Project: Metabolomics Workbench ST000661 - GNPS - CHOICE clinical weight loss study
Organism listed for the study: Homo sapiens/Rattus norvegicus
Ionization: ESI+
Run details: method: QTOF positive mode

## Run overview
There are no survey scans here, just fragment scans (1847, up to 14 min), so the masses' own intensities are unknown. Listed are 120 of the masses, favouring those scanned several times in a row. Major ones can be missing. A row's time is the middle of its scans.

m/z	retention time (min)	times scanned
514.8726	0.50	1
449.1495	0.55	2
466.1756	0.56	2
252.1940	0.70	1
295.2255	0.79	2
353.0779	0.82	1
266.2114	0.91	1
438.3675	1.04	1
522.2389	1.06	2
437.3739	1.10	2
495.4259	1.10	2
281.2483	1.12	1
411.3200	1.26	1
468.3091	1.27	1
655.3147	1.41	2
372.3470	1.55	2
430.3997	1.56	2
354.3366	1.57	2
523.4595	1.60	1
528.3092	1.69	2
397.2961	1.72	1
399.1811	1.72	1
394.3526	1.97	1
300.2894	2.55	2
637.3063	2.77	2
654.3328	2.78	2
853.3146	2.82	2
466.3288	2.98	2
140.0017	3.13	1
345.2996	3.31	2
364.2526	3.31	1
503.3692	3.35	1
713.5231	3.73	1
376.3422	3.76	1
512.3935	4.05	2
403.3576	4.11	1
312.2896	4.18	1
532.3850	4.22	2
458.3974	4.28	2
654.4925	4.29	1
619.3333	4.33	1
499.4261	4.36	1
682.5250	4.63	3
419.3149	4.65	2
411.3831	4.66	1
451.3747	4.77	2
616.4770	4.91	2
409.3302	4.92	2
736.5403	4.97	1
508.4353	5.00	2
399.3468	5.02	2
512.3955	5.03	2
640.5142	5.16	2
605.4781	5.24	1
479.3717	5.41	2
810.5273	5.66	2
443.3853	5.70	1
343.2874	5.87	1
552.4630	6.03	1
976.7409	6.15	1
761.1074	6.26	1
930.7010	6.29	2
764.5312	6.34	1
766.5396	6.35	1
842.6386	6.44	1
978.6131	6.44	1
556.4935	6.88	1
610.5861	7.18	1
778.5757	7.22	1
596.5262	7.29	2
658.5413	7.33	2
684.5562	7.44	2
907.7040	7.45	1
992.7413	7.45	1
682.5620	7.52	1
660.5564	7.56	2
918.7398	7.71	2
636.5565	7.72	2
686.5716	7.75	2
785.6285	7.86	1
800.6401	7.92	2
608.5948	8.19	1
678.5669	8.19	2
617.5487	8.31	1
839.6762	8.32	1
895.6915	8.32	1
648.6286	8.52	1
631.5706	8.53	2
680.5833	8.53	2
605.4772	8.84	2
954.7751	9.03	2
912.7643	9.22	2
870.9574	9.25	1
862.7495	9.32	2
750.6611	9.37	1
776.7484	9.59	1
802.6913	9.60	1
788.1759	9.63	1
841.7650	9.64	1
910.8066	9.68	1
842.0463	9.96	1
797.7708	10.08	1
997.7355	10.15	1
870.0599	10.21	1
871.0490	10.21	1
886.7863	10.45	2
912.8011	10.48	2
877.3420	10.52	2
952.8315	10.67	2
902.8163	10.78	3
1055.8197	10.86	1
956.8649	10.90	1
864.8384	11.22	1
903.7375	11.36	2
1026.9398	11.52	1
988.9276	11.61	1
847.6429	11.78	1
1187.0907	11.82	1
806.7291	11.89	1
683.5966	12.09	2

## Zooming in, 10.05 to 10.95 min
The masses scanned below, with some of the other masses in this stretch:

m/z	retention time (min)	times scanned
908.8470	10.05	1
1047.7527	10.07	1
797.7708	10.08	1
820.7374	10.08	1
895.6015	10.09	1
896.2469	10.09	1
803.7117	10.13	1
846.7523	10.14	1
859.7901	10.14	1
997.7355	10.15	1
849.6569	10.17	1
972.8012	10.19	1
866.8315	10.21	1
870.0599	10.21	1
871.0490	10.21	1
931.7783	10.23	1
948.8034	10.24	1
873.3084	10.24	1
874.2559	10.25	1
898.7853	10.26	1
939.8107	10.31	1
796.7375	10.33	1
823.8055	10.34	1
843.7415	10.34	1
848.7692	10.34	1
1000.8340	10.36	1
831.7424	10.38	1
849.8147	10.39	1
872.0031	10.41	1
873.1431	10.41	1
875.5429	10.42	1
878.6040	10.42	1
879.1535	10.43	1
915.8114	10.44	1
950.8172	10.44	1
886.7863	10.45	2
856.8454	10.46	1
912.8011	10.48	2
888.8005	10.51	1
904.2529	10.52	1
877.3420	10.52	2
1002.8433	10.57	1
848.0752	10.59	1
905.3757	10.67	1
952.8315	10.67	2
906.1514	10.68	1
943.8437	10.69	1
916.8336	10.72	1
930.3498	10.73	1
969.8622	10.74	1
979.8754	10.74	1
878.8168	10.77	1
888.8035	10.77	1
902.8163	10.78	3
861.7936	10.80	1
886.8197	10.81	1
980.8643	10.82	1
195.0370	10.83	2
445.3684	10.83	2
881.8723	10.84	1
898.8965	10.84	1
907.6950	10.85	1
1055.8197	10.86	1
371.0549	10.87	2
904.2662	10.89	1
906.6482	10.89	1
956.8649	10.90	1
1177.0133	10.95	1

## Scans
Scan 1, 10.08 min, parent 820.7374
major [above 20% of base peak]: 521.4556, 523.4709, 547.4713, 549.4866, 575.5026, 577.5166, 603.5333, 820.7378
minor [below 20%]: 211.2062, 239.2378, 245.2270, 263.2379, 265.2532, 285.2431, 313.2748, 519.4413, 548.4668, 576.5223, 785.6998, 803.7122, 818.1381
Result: [M+NH4]+ of TG 48:2, C51H94O6 (rule-based lipid annotation). Only the total of carbons and double bonds is known.

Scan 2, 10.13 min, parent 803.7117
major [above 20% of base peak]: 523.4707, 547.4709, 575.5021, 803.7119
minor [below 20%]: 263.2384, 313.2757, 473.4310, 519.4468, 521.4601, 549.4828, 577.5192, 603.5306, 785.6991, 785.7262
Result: Comes out with scan 1, and the two masses fit one molecule, C51H94O6, as [M+NH4]+ there and [M+H]+ here. That would make the ion C51H95O6+.

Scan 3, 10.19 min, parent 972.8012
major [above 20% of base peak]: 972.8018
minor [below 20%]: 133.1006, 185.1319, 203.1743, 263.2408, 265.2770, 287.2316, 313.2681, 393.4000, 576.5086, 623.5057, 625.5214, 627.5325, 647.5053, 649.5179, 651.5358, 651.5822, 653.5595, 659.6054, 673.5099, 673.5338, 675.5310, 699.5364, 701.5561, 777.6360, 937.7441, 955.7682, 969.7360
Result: Ion formula C63H106NO6+; adduct and structure open. (p = 0.99) Likely class: Glycerolipids.

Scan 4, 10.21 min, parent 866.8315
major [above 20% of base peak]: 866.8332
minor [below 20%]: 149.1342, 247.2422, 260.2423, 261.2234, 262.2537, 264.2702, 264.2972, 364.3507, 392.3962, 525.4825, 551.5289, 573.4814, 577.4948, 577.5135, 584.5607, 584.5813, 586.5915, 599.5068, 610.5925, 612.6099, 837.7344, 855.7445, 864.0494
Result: A weak lead: Cer 58:5;O2, C58H107NO3, [M+H]+. (p = 0.63)

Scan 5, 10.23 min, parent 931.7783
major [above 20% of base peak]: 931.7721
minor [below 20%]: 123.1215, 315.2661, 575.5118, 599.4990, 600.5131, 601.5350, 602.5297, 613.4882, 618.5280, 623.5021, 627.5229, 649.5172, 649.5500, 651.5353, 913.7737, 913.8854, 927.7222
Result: Best ion formula, uncertain: C61H103O6+.

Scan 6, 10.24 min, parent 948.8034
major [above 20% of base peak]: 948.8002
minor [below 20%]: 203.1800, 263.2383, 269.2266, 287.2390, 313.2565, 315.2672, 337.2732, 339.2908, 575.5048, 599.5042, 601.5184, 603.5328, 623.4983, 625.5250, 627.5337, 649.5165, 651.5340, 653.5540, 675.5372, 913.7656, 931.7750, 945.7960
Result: Lipid: TG 58:8 (C61H102O6, [M+NH4]+).

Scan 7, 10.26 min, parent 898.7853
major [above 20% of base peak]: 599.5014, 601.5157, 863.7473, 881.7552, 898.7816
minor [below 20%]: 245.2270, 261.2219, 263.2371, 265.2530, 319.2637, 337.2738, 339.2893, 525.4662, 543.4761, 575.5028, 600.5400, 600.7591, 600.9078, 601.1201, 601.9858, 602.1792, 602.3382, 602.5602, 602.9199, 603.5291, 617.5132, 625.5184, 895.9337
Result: Ion formula C57H104NO6+; adduct and structure open. (p = 1.00) Likely class: Glycerolipids.

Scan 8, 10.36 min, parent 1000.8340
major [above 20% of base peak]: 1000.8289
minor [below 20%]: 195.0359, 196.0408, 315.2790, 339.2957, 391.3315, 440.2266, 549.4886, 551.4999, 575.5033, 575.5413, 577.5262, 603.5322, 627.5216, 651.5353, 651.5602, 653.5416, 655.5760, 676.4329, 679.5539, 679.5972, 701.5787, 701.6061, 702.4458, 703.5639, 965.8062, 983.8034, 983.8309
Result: Best ion formula, uncertain: C65H110NO6+. (p = 0.88) Likely class: Glycerolipids.

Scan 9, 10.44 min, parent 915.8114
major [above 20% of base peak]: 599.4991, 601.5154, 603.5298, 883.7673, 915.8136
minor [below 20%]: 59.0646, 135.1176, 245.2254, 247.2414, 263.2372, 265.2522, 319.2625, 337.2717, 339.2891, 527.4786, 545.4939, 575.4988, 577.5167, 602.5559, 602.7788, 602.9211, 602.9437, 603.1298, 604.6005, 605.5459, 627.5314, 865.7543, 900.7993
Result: Best ion formula, uncertain: C57H107N2O6+. This ion alone may not settle the call. (p = 0.81)

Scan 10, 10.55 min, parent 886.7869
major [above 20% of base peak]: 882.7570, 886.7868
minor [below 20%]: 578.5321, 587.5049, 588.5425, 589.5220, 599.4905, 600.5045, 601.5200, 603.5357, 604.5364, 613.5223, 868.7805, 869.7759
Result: [M+NH4]+ of TG 53:4, C56H100O6 (rule-based lipid annotation). Only the total of carbons and double bonds is known.

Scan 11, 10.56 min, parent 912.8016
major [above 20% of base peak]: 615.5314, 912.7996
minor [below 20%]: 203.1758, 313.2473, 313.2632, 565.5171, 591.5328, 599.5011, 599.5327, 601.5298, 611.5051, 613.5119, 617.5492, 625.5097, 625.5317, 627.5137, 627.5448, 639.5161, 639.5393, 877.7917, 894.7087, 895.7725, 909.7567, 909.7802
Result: Ion formula C58H106NO6+; adduct and structure open. (p = 0.96) Likely class: Glycerolipids.

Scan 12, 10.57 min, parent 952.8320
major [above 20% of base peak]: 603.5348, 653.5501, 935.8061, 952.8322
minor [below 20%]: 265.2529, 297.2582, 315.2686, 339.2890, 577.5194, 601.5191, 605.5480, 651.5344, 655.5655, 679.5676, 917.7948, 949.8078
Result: triacylglycerol; TG 58:6; C61H106O6; [M+NH4]+.

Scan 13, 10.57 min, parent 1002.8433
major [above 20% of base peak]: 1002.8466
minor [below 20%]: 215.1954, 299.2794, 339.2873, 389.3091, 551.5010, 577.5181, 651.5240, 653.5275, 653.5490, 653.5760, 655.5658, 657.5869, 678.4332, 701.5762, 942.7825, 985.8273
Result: Best ion formula, uncertain: C65H112NO6+. (p = 0.74)

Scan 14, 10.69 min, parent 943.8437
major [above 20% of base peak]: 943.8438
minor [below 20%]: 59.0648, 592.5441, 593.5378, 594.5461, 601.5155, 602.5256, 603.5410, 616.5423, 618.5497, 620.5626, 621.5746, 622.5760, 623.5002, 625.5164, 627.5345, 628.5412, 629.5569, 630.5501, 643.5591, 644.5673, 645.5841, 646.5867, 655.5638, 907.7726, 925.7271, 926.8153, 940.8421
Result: Best ion formula, uncertain: C59H111N2O6+. This ion alone may not settle the call.

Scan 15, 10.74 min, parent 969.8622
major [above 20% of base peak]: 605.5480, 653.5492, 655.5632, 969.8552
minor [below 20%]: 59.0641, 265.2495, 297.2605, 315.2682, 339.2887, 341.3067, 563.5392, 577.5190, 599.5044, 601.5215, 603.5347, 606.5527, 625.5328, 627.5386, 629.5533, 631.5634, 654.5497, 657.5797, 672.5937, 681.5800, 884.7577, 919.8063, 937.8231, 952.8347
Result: Best ion formula, uncertain: C61H113N2O6+. This ion alone may not settle the call. (p = 0.82)

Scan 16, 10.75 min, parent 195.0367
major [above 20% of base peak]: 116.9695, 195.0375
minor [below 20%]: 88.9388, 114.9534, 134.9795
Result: Likely inorganic or metal-containing ion. (p = 0.80)

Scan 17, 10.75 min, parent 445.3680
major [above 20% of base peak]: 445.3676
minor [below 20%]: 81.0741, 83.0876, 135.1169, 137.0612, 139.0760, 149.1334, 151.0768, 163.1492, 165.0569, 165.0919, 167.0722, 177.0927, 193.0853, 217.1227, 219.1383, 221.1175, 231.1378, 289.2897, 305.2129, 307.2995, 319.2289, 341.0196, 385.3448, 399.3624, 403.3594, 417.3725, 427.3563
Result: Ion formula C29H49O3+; adduct and structure open. (p = 0.98)

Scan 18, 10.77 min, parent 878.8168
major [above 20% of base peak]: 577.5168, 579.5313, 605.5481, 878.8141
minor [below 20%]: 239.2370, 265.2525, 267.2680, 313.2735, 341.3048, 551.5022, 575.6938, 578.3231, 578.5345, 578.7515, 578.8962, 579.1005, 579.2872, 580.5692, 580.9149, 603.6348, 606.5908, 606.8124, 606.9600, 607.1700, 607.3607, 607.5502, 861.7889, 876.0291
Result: Level 3: TG 52:1 | C55H104O6 | [M+NH4]+. Sum composition; the individual chains are not resolved.

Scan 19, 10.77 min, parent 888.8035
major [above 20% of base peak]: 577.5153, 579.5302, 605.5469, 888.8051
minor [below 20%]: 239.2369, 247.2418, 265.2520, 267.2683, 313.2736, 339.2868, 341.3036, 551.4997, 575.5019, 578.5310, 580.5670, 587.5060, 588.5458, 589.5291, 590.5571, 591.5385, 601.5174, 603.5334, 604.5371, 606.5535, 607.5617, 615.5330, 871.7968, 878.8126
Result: Ion formula C56H106NO6+; adduct and structure open. A better scan would help confirm this.

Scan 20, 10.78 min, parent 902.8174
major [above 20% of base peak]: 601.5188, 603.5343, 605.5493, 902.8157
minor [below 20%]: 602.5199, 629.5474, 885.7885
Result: Level 3: TG 54:3 | C57H104O6 | [M+NH4]+.

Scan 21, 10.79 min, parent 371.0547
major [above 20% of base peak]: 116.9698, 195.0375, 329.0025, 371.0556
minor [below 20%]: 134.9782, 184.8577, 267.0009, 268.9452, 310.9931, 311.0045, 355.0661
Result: Likely metal adduct ion. (p = 0.78)

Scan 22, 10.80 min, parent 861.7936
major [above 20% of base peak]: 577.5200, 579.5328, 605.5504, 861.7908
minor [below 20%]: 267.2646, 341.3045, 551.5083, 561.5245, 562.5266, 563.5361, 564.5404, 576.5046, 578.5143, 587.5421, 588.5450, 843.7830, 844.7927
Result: Comes out with scan 18, and the two masses fit one molecule, C55H104O6, as [M+NH4]+ there and [M+H]+ here. So this ion is probably C55H105O6+.

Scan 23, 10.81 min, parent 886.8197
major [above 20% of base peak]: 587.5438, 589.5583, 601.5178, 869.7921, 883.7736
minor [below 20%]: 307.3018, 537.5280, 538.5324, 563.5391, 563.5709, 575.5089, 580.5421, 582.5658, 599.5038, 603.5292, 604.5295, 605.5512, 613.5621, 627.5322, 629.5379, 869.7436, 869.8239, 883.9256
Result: Best ion formula, uncertain: C57H108NO5+.

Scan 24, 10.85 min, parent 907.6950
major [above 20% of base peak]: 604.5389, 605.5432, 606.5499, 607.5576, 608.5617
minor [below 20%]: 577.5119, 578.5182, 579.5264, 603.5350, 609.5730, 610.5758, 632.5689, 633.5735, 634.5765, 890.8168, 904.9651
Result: Best ion formula, uncertain: C55H96NaO8+. This ion alone may not settle the call.

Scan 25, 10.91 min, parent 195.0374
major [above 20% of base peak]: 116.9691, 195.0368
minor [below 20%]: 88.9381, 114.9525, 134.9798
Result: Likely inorganic or metal-containing ion. (p = 0.80)

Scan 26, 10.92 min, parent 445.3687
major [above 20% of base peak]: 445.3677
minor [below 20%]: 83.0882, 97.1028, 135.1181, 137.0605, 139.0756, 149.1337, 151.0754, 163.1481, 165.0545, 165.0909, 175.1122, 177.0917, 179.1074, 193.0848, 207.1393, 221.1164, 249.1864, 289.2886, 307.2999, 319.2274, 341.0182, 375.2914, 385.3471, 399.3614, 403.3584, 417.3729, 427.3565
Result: Ion formula C29H49O3+; adduct and structure open. (p = 0.98)

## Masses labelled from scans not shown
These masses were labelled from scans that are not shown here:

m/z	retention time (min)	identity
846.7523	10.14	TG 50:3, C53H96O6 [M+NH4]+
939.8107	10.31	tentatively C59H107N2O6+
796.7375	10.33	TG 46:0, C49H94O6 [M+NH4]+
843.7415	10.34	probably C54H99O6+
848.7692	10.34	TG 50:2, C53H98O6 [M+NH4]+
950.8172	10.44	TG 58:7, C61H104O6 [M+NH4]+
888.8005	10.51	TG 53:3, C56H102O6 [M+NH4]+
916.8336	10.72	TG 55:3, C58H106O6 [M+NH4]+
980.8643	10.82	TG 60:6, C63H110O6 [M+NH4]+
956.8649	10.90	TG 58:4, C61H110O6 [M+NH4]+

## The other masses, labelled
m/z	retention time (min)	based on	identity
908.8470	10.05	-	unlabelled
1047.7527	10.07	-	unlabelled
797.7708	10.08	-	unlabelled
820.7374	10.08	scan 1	TG 48:2, C51H94O6 [M+NH4]+
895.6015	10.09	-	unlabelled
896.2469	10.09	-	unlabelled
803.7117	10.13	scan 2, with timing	probably [M+H]+ of the molecule that gives 820.7374 (TG 48:2)
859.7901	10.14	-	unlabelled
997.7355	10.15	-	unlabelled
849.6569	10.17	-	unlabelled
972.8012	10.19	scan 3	C63H106NO6+
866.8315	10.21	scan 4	tentatively Cer 58:5;O2, C58H107NO3 [M+H]+
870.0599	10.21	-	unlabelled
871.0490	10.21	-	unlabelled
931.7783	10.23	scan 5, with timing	probably [M+H]+ of the molecule that gives 948.8034 (TG 58:8)
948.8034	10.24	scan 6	TG 58:8, C61H102O6 [M+NH4]+
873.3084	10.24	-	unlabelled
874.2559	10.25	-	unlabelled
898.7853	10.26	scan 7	C57H104NO6+
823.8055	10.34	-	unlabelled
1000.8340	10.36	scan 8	tentatively C65H110NO6+
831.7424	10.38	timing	probably [M+H]+ of the molecule that gives 848.7692 (TG 50:2)
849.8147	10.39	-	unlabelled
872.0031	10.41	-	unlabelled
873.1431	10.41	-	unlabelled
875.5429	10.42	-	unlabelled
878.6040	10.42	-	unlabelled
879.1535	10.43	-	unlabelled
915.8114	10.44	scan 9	tentatively C57H107N2O6+
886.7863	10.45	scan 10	TG 53:4, C56H100O6 [M+NH4]+
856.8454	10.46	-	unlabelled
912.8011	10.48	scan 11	C58H106NO6+
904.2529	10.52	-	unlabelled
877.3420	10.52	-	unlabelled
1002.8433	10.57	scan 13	tentatively C65H112NO6+
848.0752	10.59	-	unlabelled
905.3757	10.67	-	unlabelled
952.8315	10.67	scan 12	TG 58:6, C61H106O6 [M+NH4]+
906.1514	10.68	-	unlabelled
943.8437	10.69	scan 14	tentatively C59H111N2O6+
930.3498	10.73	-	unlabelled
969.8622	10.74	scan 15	tentatively C61H113N2O6+
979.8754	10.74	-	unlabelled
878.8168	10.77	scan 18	TG 52:1, C55H104O6 [M+NH4]+
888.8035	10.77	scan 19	probably C56H106NO6+
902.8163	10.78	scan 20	TG 54:3, C57H104O6 [M+NH4]+
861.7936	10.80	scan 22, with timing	probably [M+H]+ of the molecule that gives 878.8168 (TG 52:1)
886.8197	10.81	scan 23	tentatively C57H108NO5+
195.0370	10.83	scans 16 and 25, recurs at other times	probably an inorganic or metal-containing ion (perhaps background, or a peak's tail)
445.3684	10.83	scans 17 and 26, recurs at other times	C29H49O3+ (perhaps background, or a peak's tail)
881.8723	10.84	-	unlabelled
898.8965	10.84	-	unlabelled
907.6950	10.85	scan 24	tentatively C55H96NaO8+
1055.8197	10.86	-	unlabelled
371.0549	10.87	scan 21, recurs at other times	probably a metal adduct ion (perhaps background, or a peak's tail)
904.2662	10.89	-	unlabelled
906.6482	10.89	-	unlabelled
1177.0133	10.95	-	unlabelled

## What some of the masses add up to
- At 10.08 min, 2 masses probably come from one molecule, TG 48:2 (C51H94O6): 820.7374 [M+NH4]+ and 803.7117 [M+H]+.
- At 10.24 min, 2 masses probably come from one molecule, TG 58:8 (C61H102O6): 948.8034 [M+NH4]+ and 931.7783 [M+H]+.
- At 10.34 min, 2 masses probably come from one molecule, TG 50:2 (C53H98O6): 848.7692 [M+NH4]+ and 831.7424 [M+H]+.
- At 10.77 min, 2 masses probably come from one molecule, TG 52:1 (C55H104O6): 878.8168 [M+NH4]+ and 861.7936 [M+H]+.